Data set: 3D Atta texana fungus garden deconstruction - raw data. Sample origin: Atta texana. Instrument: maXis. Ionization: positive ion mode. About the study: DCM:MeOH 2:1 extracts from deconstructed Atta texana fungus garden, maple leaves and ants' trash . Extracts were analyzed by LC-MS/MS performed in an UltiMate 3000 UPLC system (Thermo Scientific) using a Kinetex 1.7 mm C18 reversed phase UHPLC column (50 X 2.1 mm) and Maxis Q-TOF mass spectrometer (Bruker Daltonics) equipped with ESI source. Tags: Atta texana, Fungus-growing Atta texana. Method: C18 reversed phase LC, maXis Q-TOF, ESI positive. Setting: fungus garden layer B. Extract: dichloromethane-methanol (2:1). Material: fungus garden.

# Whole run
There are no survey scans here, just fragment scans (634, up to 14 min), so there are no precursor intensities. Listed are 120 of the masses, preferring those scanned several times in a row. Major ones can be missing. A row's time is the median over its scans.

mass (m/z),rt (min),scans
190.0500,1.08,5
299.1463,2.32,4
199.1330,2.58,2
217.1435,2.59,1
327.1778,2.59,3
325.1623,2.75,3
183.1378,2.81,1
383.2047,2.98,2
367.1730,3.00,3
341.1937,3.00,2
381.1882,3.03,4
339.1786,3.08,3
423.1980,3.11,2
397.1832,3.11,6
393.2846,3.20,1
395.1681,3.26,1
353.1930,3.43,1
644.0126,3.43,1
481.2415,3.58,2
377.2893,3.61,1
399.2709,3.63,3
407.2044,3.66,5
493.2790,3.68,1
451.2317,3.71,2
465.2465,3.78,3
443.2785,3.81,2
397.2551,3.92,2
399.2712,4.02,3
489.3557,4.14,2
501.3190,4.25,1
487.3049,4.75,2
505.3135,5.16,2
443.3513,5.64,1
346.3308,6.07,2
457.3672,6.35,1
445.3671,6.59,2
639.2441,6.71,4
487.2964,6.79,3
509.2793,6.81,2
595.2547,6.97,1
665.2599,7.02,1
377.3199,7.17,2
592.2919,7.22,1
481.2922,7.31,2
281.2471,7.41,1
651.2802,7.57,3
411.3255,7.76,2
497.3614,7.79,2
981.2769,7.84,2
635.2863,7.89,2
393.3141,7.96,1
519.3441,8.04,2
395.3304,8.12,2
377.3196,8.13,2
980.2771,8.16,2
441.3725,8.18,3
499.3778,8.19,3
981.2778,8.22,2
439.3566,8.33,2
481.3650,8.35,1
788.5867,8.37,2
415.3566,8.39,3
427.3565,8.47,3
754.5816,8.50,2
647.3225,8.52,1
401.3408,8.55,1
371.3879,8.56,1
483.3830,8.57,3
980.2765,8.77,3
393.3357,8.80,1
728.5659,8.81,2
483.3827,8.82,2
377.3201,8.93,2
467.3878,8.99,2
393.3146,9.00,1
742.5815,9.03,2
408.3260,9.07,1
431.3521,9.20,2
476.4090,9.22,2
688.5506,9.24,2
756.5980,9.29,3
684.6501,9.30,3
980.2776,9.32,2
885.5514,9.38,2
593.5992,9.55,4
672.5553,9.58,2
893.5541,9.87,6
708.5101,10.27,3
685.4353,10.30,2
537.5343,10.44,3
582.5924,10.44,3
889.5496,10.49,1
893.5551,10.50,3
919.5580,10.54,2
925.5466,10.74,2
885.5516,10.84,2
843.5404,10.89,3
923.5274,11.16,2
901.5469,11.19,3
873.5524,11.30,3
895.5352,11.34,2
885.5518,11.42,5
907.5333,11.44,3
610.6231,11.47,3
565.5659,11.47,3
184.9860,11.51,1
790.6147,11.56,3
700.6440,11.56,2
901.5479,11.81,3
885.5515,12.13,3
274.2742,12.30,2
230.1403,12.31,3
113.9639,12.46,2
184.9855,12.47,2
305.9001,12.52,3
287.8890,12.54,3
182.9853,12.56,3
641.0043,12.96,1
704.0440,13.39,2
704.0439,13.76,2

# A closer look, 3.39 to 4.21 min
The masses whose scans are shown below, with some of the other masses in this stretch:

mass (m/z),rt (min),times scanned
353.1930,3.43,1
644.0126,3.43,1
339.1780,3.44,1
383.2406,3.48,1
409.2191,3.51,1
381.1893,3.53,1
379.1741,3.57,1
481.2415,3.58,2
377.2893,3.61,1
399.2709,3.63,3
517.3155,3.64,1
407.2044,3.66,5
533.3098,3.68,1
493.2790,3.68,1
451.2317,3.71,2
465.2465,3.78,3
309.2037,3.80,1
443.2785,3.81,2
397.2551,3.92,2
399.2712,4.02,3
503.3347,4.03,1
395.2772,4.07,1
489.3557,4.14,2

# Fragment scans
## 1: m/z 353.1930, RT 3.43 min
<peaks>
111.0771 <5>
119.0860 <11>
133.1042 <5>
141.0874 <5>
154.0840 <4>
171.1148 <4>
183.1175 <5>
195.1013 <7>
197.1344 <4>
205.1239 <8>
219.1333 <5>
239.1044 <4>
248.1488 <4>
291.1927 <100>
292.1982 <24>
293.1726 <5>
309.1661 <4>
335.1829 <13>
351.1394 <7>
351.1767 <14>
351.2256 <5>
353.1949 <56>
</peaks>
Ion formula probably C17H30NaO6+. Confidence 0.84.

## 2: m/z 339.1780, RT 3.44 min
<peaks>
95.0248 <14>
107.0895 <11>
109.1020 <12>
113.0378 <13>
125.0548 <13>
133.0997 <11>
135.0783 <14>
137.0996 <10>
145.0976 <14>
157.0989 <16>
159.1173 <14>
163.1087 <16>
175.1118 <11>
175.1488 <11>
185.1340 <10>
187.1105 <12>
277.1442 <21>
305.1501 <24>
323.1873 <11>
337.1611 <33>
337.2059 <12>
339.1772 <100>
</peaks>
Fragments with one fitting formula: 159.1173 C12H15+, 113.0378 C9H5+.

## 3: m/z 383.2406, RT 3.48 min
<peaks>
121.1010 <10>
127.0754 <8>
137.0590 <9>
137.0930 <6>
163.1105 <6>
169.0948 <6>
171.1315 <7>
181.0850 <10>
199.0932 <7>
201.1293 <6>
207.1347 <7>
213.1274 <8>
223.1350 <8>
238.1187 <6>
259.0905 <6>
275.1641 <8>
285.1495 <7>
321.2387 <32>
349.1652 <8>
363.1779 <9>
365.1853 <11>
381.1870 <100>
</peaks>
Fragments with one fitting formula: 127.0754 C7H11O2+, 121.1010 C9H13+.

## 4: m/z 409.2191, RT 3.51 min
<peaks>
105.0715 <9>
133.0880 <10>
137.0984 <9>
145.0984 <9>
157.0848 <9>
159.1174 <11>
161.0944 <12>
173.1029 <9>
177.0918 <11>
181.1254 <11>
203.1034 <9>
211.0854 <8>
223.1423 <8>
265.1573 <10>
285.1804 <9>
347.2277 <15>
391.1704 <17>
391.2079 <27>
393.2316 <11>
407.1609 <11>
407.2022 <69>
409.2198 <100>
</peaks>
Ion formula probably C20H34NaO7+.

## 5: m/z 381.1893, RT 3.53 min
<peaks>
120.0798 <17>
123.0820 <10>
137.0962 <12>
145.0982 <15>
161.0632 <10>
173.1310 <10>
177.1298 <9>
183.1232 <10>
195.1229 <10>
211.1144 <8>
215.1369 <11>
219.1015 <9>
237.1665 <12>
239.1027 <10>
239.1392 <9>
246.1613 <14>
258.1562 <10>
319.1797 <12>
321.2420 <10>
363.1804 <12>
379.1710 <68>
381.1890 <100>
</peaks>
Fragments with one fitting formula: 137.0962 C9H13O+.

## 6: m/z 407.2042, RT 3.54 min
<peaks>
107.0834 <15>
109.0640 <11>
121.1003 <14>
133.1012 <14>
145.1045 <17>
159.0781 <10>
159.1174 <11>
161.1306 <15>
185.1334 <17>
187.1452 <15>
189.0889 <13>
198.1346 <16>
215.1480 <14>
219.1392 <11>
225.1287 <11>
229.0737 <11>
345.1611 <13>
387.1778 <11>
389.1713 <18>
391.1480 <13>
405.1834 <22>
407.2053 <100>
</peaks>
Composition C22H31O7+; not identified further. This scan alone may not settle the call.

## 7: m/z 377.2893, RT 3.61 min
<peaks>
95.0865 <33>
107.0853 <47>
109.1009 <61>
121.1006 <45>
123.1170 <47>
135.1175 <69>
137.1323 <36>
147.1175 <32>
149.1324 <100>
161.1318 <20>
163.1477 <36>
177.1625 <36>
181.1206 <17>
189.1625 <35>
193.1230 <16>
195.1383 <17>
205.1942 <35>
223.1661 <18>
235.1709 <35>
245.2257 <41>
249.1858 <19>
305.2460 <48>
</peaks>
Ion formula probably C20H41O6+. This ion alone may not settle the call. Confidence 0.83.

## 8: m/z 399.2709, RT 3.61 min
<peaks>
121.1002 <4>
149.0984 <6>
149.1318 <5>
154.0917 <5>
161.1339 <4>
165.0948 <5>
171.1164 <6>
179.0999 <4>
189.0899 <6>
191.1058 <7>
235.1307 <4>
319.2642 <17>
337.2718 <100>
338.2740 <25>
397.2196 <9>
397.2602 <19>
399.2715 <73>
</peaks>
Ion formula probably C20H40NaO6+. Confidence 0.72.

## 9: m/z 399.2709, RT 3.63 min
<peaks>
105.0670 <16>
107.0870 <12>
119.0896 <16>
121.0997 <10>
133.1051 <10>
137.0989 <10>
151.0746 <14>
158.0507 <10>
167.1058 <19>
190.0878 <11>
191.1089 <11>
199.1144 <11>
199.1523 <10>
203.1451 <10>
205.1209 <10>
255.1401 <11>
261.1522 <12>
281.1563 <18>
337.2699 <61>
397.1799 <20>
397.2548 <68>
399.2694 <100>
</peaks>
Ion formula probably C20H40NaO6+. This scan alone may not settle the call.

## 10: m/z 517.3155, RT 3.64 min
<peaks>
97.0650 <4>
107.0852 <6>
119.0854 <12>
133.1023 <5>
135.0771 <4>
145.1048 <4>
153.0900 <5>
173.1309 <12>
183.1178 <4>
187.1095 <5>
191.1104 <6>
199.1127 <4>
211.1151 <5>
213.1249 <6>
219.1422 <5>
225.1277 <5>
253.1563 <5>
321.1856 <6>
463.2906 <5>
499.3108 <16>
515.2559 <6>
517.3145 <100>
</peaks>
Composition C30H45O7+; not identified further. This scan alone may not settle the call.

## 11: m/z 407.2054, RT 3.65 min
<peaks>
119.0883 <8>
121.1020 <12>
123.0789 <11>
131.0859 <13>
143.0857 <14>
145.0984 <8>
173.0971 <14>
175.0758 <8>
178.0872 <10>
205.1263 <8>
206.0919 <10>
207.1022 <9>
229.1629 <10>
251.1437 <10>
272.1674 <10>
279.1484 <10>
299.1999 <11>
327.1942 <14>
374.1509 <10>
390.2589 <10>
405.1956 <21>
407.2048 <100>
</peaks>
Ion formula probably C20H32NaO7+. This scan alone may not settle the call.

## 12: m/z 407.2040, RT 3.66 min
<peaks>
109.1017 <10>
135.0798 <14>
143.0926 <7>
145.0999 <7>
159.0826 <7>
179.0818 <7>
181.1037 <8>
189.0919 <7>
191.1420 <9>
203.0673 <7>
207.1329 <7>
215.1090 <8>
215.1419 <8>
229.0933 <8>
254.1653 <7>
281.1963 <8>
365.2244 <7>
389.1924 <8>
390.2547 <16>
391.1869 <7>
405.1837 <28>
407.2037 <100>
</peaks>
Ion formula probably C22H31O7+. This scan alone may not settle the call.

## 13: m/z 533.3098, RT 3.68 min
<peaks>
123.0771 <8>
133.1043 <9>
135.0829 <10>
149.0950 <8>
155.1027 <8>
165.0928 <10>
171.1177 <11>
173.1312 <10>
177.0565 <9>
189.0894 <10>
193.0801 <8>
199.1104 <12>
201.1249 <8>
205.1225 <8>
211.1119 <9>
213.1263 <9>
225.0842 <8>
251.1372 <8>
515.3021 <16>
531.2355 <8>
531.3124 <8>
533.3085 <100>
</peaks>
Ion formula probably C30H45O8+. This scan alone may not settle the call.

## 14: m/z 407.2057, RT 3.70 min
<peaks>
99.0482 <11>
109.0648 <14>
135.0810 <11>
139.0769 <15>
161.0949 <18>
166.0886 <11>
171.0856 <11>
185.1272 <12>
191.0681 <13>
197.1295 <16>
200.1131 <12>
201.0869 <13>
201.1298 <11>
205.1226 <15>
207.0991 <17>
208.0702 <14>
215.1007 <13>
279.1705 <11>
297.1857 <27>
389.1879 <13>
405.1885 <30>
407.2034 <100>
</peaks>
Fragments with one fitting formula: 135.0810 C9H11O+, 109.0648 C7H9O+.

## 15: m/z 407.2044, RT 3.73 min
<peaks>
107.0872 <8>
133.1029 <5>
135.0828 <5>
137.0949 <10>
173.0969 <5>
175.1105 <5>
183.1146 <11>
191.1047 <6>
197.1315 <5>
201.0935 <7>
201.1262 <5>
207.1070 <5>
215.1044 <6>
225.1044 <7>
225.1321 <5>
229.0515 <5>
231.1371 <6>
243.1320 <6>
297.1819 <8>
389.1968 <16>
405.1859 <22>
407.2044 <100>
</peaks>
Ion formula probably C20H32NaO7+.

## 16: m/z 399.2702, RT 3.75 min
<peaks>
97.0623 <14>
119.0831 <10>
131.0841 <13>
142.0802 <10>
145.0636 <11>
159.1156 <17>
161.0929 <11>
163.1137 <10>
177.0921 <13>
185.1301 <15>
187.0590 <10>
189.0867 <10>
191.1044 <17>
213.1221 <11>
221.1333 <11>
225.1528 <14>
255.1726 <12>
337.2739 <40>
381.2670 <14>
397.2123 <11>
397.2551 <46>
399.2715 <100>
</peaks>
Ion formula probably C20H40NaO6+. This scan alone may not settle the call.

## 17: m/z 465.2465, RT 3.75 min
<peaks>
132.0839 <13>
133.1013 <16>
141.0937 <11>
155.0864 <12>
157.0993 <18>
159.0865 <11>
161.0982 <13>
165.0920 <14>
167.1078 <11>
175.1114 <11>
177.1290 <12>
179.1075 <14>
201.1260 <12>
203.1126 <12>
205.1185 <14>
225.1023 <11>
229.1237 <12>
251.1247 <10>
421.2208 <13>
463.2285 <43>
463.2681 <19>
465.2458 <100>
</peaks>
Ion formula probably C23H38NaO8+. This scan alone may not settle the call.

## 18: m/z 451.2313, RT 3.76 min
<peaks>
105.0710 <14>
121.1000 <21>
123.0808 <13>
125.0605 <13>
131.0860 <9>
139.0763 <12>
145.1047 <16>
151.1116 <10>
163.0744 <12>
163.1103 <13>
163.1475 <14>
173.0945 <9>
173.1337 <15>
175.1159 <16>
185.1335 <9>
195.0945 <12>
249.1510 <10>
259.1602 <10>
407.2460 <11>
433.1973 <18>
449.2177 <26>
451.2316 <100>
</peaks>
Composition C22H36NaO8+; not identified further. This scan alone may not settle the call.

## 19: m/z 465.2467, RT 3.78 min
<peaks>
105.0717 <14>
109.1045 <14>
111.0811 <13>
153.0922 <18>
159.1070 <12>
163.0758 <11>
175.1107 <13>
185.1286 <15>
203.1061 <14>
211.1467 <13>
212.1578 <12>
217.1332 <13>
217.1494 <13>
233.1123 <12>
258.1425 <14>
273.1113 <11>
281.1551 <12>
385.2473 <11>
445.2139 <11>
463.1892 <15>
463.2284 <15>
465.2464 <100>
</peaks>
Ion formula probably C23H38NaO8+. This scan alone may not settle the call.

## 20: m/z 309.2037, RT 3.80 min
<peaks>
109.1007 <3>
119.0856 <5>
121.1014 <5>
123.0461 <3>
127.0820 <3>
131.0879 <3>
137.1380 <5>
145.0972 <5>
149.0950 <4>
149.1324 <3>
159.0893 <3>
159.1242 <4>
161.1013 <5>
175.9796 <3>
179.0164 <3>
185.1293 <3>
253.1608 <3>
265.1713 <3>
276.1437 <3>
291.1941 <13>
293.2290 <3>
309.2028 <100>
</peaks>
Neutral losses: H2O to 291.1941. Fragments with one fitting formula: 145.0972 C6H13N2O2+, 109.1007 C8H13+.

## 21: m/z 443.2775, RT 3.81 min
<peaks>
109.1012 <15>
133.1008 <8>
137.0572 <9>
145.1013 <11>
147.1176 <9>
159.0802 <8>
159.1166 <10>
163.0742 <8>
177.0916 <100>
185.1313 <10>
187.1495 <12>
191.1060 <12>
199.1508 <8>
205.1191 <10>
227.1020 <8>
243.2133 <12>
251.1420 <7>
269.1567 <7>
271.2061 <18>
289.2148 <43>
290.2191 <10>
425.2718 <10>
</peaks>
Ion formula probably C27H39O5+. Confidence 0.73. Likely class: Prenol lipids.
Candidates for C27H38O5 [M+H]+, with the chance of each: CC(=CCc1cc(O)cc(C)c1O)CC(=O)CC1(C)CCCC1(C)C(=O)C=CC(C)(C)O: 0.14; C=C(CCC=C(C)C(O)C(O)C=C(C)C)C(=O)CCC1(C)CCc2cc(O)cc(C)c2O1: 0.04; Cc1cc(O)cc2c1OC(C)(CC1=C3CC(O)C(C)(C)OC1C(C)(C)CCCC3=O)CC2: 0.03; not listed: 0.79

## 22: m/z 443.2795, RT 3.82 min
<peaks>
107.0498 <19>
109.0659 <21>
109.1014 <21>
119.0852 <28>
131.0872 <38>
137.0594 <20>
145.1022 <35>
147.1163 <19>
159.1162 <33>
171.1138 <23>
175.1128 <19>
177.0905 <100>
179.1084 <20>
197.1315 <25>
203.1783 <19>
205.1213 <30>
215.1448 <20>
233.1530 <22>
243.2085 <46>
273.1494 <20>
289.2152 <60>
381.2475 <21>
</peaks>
Ion formula probably C27H39O5+. Confidence 0.84.
Candidates for C27H38O5 [M+H]+, with the chance of each: CC(=CCc1cc(O)cc(C)c1O)CC(=O)CC1(C)CCCC1(C)C(=O)C=CC(C)(C)O: 0.16; CC(=CC(=O)CC(C)=CCc1cc(O)cc(C)c1O)CCCC(C)C(=O)C=CC(C)(C)O: 0.05; CC(=CCCC1(C)CCc2cc(O)cc(C)c2O1)CCC=C(C)C(=O)C=CC(C)(C)OO: 0.03; not listed: 0.76

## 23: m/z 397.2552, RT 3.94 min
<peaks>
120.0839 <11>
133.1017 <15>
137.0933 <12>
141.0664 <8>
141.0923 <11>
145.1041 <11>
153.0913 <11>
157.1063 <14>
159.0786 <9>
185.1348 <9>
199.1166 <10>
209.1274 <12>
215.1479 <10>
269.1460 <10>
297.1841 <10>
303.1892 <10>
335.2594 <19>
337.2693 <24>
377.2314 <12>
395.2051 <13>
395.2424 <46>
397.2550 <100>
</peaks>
Fragments with one fitting formula: 153.0913 C9H13O2+, 133.1017 C10H13+.

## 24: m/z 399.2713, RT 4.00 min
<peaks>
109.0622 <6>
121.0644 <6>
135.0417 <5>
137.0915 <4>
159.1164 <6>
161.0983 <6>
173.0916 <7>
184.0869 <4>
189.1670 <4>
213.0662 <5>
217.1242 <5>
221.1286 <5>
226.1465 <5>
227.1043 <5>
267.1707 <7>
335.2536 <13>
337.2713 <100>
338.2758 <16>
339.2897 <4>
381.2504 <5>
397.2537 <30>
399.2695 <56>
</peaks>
Ion formula probably C20H40NaO6+. This scan alone may not settle the call. Confidence 0.79.

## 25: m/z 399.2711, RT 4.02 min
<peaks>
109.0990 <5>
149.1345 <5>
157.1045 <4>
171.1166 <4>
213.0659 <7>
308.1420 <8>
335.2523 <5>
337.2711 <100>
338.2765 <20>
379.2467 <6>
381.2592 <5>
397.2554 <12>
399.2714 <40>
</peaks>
Ion formula probably C20H40NaO6+. Confidence 0.60.

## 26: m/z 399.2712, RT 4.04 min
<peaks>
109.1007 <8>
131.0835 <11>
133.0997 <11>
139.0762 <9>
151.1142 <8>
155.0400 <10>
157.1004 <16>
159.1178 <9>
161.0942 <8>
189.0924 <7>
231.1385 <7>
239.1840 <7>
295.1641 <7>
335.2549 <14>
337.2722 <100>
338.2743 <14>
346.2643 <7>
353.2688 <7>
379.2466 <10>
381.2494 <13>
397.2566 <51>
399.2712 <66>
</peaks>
Ion formula probably C20H40NaO6+. This scan alone may not settle the call. Confidence 0.70.

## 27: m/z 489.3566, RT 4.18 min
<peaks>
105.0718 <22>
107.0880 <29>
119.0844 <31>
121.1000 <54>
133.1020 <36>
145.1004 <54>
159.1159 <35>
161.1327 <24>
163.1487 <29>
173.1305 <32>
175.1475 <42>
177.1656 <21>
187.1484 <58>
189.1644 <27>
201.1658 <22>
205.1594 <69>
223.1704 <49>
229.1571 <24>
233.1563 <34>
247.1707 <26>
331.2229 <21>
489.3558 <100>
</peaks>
Composition C30H49O5+; not identified further. This scan alone may not settle the call.

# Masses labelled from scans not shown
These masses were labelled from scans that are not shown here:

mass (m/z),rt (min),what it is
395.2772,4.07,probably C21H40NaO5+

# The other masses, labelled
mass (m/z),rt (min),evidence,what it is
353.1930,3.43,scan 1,tentatively C17H30NaO6+
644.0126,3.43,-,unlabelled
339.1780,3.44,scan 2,unlabelled
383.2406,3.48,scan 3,unlabelled
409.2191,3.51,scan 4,tentatively C20H34NaO7+
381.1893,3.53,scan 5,unlabelled
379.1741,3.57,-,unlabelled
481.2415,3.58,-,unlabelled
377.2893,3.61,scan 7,tentatively C20H41O6+
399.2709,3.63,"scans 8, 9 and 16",tentatively C20H40NaO6+
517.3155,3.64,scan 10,probably C30H45O7+
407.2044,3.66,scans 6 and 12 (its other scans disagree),probably C22H31O7+
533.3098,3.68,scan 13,tentatively C30H45O8+
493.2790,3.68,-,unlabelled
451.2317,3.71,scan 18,probably C22H36NaO8+
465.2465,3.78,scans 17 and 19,tentatively C23H38NaO8+
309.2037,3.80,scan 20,unlabelled
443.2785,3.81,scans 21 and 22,tentatively C27H39O5+
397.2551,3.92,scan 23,unlabelled
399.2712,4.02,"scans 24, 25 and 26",tentatively C20H40NaO6+
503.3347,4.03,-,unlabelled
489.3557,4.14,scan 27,probably C30H49O5+